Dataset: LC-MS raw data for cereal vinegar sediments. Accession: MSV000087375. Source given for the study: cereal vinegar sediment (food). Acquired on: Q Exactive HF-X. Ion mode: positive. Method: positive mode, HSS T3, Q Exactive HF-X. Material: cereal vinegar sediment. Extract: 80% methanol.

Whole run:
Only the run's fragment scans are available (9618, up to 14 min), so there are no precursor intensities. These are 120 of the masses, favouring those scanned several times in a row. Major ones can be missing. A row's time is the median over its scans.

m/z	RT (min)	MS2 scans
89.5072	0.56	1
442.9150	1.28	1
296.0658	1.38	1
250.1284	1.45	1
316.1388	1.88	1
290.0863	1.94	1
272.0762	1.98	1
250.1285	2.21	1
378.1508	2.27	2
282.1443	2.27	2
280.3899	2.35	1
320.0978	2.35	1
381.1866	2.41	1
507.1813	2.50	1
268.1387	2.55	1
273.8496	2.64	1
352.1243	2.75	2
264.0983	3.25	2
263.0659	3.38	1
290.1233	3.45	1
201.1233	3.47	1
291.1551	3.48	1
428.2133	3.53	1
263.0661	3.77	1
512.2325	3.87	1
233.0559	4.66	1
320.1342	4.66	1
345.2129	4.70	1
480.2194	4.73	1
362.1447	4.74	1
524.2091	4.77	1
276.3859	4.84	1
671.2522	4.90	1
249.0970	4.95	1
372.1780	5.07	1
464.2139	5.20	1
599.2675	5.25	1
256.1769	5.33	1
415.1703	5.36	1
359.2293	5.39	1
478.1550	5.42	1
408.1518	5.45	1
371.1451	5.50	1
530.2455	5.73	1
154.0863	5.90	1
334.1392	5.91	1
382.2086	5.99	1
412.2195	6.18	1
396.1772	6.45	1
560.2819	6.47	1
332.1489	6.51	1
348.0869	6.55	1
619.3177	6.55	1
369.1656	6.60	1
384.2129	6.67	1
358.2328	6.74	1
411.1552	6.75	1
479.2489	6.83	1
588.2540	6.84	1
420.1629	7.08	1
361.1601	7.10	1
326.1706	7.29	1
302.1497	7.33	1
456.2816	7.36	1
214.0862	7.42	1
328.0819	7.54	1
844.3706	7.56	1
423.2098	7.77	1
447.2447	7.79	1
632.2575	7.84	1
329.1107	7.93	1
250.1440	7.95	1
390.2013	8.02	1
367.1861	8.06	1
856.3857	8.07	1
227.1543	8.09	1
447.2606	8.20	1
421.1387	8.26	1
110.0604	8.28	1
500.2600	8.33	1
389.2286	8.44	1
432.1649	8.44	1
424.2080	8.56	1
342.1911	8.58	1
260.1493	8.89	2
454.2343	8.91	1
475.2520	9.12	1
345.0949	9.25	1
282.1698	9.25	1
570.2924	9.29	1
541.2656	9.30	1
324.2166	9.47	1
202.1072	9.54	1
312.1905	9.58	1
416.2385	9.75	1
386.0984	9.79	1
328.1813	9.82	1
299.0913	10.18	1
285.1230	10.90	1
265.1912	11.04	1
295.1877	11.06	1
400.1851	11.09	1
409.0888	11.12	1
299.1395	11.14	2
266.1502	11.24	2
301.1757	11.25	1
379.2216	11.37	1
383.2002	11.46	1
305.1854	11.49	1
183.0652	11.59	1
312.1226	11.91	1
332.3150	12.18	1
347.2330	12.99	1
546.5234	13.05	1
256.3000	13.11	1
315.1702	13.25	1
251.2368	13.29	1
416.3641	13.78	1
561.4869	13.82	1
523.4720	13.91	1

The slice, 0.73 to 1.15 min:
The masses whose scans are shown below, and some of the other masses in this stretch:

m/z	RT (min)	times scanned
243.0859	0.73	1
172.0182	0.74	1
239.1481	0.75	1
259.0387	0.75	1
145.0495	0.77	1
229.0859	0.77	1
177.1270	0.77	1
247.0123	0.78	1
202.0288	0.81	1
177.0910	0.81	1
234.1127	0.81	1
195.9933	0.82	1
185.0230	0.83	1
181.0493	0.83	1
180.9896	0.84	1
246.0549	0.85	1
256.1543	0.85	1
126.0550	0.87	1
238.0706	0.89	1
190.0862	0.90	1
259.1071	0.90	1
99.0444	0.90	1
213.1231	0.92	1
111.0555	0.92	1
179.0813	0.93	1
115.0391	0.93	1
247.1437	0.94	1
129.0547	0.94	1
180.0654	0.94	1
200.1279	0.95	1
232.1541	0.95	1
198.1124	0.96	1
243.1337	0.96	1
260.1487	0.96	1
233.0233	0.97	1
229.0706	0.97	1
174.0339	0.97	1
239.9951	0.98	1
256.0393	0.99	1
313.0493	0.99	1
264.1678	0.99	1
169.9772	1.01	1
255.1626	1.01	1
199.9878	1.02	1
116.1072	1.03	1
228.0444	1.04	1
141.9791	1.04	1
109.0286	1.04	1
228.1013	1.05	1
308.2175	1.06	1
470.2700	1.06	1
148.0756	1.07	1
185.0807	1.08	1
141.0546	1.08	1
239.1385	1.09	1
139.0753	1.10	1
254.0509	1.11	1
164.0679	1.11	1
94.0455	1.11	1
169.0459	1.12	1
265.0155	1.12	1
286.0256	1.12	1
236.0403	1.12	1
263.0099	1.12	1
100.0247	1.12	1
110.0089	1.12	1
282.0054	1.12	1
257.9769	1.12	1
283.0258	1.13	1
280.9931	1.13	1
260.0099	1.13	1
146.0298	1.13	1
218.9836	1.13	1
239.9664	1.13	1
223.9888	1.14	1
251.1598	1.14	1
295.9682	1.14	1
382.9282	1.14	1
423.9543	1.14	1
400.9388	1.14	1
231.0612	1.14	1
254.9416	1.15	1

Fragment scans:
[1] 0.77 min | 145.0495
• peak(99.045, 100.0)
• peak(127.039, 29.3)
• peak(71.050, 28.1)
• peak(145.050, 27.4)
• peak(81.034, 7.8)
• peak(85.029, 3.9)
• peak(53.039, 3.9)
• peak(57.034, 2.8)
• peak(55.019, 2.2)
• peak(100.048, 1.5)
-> The ion is C6H9O4+.
Annotated peaks: m/z 71.050 C4H7O+ loss of C2H2O3 | m/z 81.034 C5H5O+ loss of CH2O2 + H2O | m/z 99.045 C5H7O2+ loss of CH2O2 | m/z 127.039 C6H7O3+ loss of H2O | m/z 145.050 precursor

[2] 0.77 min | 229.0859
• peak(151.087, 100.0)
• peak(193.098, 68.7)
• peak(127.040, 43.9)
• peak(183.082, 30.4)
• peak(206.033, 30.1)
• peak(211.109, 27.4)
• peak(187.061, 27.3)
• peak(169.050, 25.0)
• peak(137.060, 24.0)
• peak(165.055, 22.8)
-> Tentative composition C14H13O3+. Some main peaks are unassigned, so the spectrum may be mixed.

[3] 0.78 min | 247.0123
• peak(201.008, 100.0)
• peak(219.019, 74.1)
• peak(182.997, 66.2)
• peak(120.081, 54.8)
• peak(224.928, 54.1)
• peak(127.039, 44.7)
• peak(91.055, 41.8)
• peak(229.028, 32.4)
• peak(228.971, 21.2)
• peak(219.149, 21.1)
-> Likely metal adduct ion.

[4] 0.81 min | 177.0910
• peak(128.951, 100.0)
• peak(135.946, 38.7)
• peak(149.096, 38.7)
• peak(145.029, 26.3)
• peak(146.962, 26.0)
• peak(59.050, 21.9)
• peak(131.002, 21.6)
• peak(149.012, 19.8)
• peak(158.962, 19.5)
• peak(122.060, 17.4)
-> Tentative composition C11H13O2+. Some main peaks are unassigned, so the spectrum may be mixed.

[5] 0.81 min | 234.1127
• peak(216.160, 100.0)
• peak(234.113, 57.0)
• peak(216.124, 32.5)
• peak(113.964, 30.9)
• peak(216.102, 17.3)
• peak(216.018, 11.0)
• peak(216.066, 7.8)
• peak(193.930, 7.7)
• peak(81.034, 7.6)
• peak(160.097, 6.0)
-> Tentative composition C13H16NO3+. Another ion of the same compound would help confirm this. Some main peaks are unassigned, so the spectrum may be mixed.

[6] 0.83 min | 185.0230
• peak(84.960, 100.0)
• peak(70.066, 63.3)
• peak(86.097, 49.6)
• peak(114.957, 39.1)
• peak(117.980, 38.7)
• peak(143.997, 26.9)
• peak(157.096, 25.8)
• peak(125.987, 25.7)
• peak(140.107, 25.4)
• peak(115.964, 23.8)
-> Likely inorganic or metal-containing ion. This scan alone may not settle the call.

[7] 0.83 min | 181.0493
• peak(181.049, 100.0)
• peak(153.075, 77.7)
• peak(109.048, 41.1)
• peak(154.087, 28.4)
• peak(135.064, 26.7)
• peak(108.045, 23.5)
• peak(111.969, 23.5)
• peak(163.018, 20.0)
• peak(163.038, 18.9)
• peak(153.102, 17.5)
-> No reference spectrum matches. No formula scored well. Fragments with one fitting formula: 108.045 C6H6NO+.

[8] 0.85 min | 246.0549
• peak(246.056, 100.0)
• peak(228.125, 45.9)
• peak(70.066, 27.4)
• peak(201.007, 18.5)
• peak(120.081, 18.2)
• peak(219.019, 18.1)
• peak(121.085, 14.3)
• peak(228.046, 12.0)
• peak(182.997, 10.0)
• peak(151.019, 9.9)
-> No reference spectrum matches. No formula scored well. Neutral losses: H2O to 228.046. Fragments with one fitting formula: 120.081 C8H10N+, 70.066 C4H8N+.

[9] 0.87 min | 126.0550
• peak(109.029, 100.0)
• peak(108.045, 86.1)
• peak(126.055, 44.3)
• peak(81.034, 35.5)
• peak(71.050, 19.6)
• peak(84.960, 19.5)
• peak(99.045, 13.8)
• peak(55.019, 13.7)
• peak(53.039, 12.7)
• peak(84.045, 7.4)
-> The ion is C6H8NO2+.
Annotated peaks: m/z 53.039 C4H5+ loss of C2H3NO2 | m/z 55.019 C3H3O+ loss of C3H5NO | m/z 71.050 C4H7O+ loss of C2HNO | m/z 81.034 C5H5O+ loss of CH3NO | m/z 84.045 C4H6NO+ loss of C2H2O | m/z 99.045 C5H7O2+ loss of HCN | m/z 108.045 C6H6NO+ loss of H2O | m/z 109.029 C6H5O2+ loss of NH3 | m/z 126.055 precursor

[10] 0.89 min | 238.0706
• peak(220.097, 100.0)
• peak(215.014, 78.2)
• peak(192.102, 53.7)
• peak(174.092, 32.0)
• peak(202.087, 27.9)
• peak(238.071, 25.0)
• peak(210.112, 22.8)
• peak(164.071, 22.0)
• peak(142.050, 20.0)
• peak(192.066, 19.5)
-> Tentative composition C11H12NO5+.

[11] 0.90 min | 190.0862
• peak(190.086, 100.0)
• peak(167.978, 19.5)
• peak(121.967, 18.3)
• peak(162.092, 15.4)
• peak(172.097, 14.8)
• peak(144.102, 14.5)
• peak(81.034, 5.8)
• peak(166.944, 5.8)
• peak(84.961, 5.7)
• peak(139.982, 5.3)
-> Tentative composition C11H12NO2+.

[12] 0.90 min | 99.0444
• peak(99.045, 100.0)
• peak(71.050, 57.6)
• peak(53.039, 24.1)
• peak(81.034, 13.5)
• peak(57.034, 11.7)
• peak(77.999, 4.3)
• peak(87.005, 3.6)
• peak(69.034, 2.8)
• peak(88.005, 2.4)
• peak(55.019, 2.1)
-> The ion is C5H7O2+.
Annotated peaks: m/z 53.039 C4H5+ loss of CH2O2 | m/z 57.034 C3H5O+ loss of C2H2O | m/z 69.034 C4H5O+ loss of CH2O | m/z 71.050 C4H7O+ loss of CO | m/z 81.034 C5H5O+ loss of H2O | m/z 99.045 precursor

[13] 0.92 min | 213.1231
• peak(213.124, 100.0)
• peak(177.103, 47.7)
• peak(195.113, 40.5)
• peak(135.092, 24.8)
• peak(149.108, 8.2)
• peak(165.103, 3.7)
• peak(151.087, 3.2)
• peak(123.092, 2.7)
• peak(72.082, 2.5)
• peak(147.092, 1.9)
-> Likely formula C10H16N2O3 ([M+H]+, ion C10H17N2O3+).
Candidates for C10H16N2O3 [M+H]+, with the chance of each: Cc1cnc(C)c(CC(O)C(O)CO)n1 (in silico) (8%) | 4-(5,6-dimethylpyrazin-2-yl)butane-1,2,3-triol, Cc1ncc(CC(O)C(O)CO)nc1C (7%) | Cc1cnc(CC(O)C(O)CO)c(C)n1 (in silico) (4%) | other (81%)
Annotated peaks: m/z 72.082 C4H10N+ | m/z 123.092 C7H11N2+ loss of C3H6O3 | m/z 135.092 C8H11N2+ loss of C2H6O3 | m/z 147.092 C9H11N2+ | m/z 149.108 C9H13N2+ loss of CH2O2 + H2O | m/z 151.087 C8H11N2O+ loss of C2H6O2 | m/z 165.103 C9H13N2O+ loss of CH4O2 | m/z 177.103 C10H13N2O+ loss of 2 H2O | m/z 195.113 C10H15N2O2+ loss of H2O | m/z 213.124 precursor

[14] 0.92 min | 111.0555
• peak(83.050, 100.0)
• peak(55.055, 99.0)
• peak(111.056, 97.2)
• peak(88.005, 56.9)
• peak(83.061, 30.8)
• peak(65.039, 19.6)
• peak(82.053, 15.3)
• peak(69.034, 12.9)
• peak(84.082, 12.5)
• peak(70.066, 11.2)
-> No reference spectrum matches. No formula scored well. Neutral losses: CO to 83.061. Fragments with one fitting formula: 83.061 C4H7N2+, 83.050 C5H7O+, 69.034 C4H5O+, 65.039 C5H5+, 55.055 C4H7+.

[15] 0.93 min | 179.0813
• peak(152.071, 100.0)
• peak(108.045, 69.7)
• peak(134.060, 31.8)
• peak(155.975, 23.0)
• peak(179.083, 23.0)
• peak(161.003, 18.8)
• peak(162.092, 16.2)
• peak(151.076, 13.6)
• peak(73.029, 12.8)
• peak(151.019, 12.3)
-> The ion is C9H11N2O2+.
Annotated peaks: m/z 73.029 C3H5O2+ | m/z 108.045 C6H6NO+ loss of C3H5NO | m/z 134.060 C8H8NO+ loss of CH3NO | m/z 152.071 C8H10NO2+ loss of HCN | m/z 179.083 precursor

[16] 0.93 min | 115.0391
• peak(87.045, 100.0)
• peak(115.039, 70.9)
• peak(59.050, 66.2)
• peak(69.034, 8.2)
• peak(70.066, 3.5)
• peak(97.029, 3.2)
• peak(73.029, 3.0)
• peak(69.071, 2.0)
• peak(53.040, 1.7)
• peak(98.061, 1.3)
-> The ion is C5H7O3+.
Annotated peaks: m/z 59.050 C3H7O+ loss of C2O2 | m/z 69.034 C4H5O+ loss of CH2O2 | m/z 87.045 C4H7O2+ loss of CO | m/z 115.039 precursor

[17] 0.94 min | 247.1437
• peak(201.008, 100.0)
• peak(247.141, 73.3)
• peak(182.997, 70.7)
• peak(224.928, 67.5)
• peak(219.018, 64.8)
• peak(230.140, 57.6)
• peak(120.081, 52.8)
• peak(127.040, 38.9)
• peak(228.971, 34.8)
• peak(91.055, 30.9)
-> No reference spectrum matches. No formula scored well. Fragments with one fitting formula: 120.081 C8H10N+, 91.055 C7H7+.

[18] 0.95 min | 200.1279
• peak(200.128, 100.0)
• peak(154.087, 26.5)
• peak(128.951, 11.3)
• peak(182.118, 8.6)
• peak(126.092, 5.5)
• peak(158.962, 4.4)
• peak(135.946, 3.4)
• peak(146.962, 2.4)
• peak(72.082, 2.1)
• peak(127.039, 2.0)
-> The ion is C10H18NO3+.
Annotated peaks: m/z 72.082 C4H10N+ | m/z 126.092 C7H12NO+ loss of C3H6O2 | m/z 127.039 C6H7O3+ loss of C4H11N | m/z 154.087 C8H12NO2+ loss of C2H6O | m/z 182.118 C10H16NO2+ loss of H2O | m/z 200.128 precursor

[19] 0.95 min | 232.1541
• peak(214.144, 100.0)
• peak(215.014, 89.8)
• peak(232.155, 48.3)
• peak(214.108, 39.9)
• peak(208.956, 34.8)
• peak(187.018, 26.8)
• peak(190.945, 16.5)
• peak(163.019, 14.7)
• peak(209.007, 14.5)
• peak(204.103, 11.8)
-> Tentative composition C11H22NO4+.

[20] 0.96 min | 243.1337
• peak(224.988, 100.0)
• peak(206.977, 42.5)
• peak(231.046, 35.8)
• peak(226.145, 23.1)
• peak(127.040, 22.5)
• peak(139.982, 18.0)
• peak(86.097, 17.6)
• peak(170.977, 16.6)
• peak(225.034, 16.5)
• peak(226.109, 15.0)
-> Tentative composition C11H19N2O4+. This spectrum alone may not be enough to confirm it. Some main peaks are unassigned, so the spectrum may be mixed.

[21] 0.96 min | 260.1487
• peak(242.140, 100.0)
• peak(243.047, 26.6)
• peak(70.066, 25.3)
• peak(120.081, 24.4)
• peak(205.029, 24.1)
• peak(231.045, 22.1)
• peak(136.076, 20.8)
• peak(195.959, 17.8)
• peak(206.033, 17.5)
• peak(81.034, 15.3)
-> Likely formula C12H21NO5 ([M+H]+, ion C12H22NO5+).
Annotated peaks: m/z 70.066 C4H8N+ | m/z 81.034 C5H5O+ | m/z 120.081 C8H10N+ | m/z 136.076 C8H10NO+ | m/z 242.140 C12H20NO4+ loss of H2O

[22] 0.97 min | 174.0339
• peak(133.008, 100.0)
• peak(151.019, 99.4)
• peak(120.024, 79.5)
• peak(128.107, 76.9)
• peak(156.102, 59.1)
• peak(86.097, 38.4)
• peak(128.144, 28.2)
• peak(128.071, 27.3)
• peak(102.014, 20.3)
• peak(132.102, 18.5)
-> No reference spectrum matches. No formula scored well.

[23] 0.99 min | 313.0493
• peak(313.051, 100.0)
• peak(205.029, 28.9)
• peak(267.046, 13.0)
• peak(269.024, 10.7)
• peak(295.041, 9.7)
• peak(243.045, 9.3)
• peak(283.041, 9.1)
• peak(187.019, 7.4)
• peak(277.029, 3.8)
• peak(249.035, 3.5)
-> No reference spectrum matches. No formula scored well. Neutral losses: H2O to 295.041, CH2O to 283.041, 2 H2O to 277.029, CH2O2 to 267.046.

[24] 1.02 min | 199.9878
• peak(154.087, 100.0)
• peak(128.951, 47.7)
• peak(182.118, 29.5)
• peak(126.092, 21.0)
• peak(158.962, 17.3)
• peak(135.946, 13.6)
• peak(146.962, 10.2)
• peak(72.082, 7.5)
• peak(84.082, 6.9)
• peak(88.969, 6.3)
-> Likely inorganic or metal-containing ion. This scan alone may not settle the call.

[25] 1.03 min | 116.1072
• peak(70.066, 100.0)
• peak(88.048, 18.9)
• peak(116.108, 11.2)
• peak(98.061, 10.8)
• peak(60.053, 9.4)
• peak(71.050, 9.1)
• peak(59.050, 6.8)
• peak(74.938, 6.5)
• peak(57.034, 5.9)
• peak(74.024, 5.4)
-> The ion is C6H14NO+.
Annotated peaks: m/z 57.034 C3H5O+ loss of C3H9N | m/z 59.050 C3H7O+ loss of C3H7N | m/z 70.066 C4H8N+ loss of C2H6O | m/z 71.050 C4H7O+ loss of C2H7N | m/z 116.108 precursor

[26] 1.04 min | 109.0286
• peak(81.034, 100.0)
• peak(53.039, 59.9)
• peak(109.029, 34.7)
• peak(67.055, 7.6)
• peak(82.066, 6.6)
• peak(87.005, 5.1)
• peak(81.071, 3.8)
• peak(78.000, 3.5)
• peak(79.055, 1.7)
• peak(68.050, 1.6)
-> The ion is C6H5O2+.
Candidates, with the chance of each: 1,4-benzoquinone, O=C1C=CC(=O)C=C1 as [M+H]+ (27%) | 5-Hydroxymethyl-2-furancarboxaldehyde, O=Cc1ccc(CO)o1 as [M+H-H2O]+ (10%) | 1,2-Benzoquinone, O=C1C=CC=CC1=O as [M+H]+ (6%) | other (57%)
Annotated peaks: m/z 53.039 C4H5+ loss of C2O2 | m/z 81.034 C5H5O+ loss of CO | m/z 109.029 precursor

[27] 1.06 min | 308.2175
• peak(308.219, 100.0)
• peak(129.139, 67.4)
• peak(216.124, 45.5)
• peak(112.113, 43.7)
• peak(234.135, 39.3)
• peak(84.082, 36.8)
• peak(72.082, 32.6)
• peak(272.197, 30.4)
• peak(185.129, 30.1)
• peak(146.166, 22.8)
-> Likely formula C13H29N3O5 ([M+H]+, ion C13H30N3O5+).
Annotated peaks: m/z 72.082 C4H10N+ | m/z 84.082 C5H10N+ | m/z 112.113 C7H14N+ | m/z 129.139 C7H17N2+ | m/z 146.166 C7H20N3+ | m/z 216.124 C10H18NO4+ | m/z 234.135 C10H20NO5+ loss of C3H10N2 | m/z 272.197 C13H26N3O3+ loss of 2 H2O | m/z 308.219 precursor

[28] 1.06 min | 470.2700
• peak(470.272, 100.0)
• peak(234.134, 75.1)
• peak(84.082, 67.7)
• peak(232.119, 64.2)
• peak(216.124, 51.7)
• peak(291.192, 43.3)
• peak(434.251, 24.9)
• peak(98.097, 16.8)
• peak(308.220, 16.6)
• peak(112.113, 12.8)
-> Tentatively O=C(CNCCCCNCCCNCC(=O)C(O)C(O)C(O)CO)C(O)C(O)C(O)CO (C19H39N3O10, [M+H]+).
Candidates for C19H39N3O10 [M+H]+, with the chance of each: O=C(CNCCCCNCCCNCC(=O)C(O)C(O)C(O)CO)C(O)C(O)C(O)CO (51%) | NCCCNCCCCNCC(=O)C(O)C(OC1OC(CO)C(O)C(O)C1O)C(O)CO (in silico) (3%) | other (46%)
Annotated peaks: m/z 84.082 C5H10N+ | m/z 98.097 C6H12N+ | m/z 112.113 C7H14N+ | m/z 216.124 C10H18NO4+ | m/z 232.119 C10H18NO5+ | m/z 234.134 C10H20NO5+ | m/z 291.192 C13H27N2O5+ | m/z 308.220 C13H30N3O5+ | m/z 434.251 C19H36N3O8+ loss of 2 H2O | m/z 470.272 precursor

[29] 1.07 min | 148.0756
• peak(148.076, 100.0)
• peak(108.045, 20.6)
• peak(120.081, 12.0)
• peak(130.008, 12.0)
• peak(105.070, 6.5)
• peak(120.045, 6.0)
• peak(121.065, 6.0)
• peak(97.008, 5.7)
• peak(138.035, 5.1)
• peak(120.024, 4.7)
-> The ion is C9H10NO+.
Annotated peaks: m/z 105.070 C8H9+ loss of HNCO | m/z 108.045 C6H6NO+ loss of C3H4 | m/z 120.045 C7H6NO+ loss of C2H4 | m/z 120.081 C8H10N+ loss of CO | m/z 121.065 C8H9O+ loss of HCN | m/z 148.076 precursor

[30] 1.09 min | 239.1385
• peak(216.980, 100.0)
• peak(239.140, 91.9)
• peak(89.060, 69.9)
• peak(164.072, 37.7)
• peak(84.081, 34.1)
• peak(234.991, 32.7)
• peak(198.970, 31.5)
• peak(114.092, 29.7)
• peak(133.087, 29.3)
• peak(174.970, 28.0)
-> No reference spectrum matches. No formula scored well. Fragments with one fitting formula: 133.087 C6H13O3+, 114.092 C6H12NO+, 89.060 C4H9O2+, 84.081 C5H10N+.

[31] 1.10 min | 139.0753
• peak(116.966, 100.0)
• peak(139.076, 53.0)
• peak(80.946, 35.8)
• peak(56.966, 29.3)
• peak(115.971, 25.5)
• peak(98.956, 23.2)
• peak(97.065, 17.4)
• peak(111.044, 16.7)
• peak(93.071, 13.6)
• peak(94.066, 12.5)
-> The ion is C8H11O2+.

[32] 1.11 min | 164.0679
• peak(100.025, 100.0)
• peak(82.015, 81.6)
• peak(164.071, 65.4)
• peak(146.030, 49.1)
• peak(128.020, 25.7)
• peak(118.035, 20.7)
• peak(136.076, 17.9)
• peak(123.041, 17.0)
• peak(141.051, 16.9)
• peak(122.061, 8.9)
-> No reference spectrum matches. No formula scored well. Fragments with one fitting formula: 122.061 C7H8NO+.

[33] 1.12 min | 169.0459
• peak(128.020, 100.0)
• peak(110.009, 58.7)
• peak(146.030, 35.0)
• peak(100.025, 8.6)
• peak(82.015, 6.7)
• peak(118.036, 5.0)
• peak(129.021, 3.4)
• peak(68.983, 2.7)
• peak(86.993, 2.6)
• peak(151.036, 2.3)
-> Likely magnesium adduct ion: MgC5H9N2O3+.

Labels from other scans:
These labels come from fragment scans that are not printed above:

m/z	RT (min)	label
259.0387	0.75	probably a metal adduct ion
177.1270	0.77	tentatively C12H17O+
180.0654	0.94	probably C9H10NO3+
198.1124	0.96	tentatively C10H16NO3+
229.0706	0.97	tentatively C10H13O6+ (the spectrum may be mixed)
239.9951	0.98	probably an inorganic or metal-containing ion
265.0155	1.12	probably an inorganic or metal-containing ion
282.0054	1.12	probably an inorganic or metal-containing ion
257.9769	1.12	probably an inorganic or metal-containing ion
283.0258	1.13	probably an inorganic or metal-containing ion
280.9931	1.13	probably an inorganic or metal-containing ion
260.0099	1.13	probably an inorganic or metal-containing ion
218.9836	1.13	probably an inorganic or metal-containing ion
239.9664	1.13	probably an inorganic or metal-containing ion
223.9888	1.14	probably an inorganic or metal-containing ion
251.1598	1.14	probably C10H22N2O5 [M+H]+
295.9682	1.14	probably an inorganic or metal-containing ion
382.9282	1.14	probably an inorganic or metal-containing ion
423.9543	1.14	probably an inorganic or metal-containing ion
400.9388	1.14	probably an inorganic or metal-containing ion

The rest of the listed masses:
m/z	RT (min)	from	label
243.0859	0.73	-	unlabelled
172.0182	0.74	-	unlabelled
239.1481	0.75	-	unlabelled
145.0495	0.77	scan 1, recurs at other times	C6H9O4+ (perhaps background, or a peak's tail)
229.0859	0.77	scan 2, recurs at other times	tentatively C14H13O3+ (the spectrum may be mixed) (perhaps background, or a peak's tail)
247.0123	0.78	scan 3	probably a metal adduct ion
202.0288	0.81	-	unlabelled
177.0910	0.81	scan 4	tentatively C11H13O2+ (the spectrum may be mixed)
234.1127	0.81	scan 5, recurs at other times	tentatively C13H16NO3+ (the spectrum may be mixed) (perhaps background, or a peak's tail)
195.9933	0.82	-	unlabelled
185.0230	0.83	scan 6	probably an inorganic or metal-containing ion
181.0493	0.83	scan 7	unlabelled
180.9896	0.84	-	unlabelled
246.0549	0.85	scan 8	unlabelled
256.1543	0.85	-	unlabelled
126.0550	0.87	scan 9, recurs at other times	C6H8NO2+ (perhaps background, or a peak's tail)
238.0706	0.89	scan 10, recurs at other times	tentatively C11H12NO5+ (perhaps background, or a peak's tail)
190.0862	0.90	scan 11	tentatively C11H12NO2+
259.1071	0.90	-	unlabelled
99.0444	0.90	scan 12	C5H7O2+
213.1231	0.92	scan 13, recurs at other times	probably C10H16N2O3 [M+H]+ (perhaps background, or a peak's tail)
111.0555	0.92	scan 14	unlabelled
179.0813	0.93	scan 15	C9H11N2O2+
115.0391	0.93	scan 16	C5H7O3+
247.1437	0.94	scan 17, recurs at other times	unlabelled (perhaps background, or a peak's tail)
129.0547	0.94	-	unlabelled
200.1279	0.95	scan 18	C10H18NO3+
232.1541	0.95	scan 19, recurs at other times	tentatively C11H22NO4+ (perhaps background, or a peak's tail)
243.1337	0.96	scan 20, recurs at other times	tentatively C11H19N2O4+ (the spectrum may be mixed) (perhaps background, or a peak's tail)
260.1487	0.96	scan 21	probably C12H21NO5 [M+H]+
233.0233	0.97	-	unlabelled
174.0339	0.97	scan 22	unlabelled
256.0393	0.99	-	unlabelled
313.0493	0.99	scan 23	unlabelled
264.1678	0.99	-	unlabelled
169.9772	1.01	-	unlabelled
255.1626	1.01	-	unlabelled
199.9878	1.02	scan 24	probably an inorganic or metal-containing ion
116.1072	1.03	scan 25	C6H14NO+
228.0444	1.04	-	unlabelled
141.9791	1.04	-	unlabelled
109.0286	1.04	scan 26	C6H5O2+
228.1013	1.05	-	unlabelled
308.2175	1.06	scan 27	probably C13H29N3O5 [M+H]+
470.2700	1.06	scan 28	tentatively O=C(CNCCCCNCCCNCC(=O)C(O)C(O)C(O)CO)C(O)C(O)C(O)CO, C19H39N3O10 [M+H]+
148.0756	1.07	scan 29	C9H10NO+
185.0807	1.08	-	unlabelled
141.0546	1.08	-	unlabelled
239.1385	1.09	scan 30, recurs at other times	unlabelled (perhaps background, or a peak's tail)
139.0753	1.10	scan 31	probably C8H11O2+
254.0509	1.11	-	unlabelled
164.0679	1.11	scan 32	unlabelled
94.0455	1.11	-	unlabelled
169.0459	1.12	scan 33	probably a magnesium adduct ion
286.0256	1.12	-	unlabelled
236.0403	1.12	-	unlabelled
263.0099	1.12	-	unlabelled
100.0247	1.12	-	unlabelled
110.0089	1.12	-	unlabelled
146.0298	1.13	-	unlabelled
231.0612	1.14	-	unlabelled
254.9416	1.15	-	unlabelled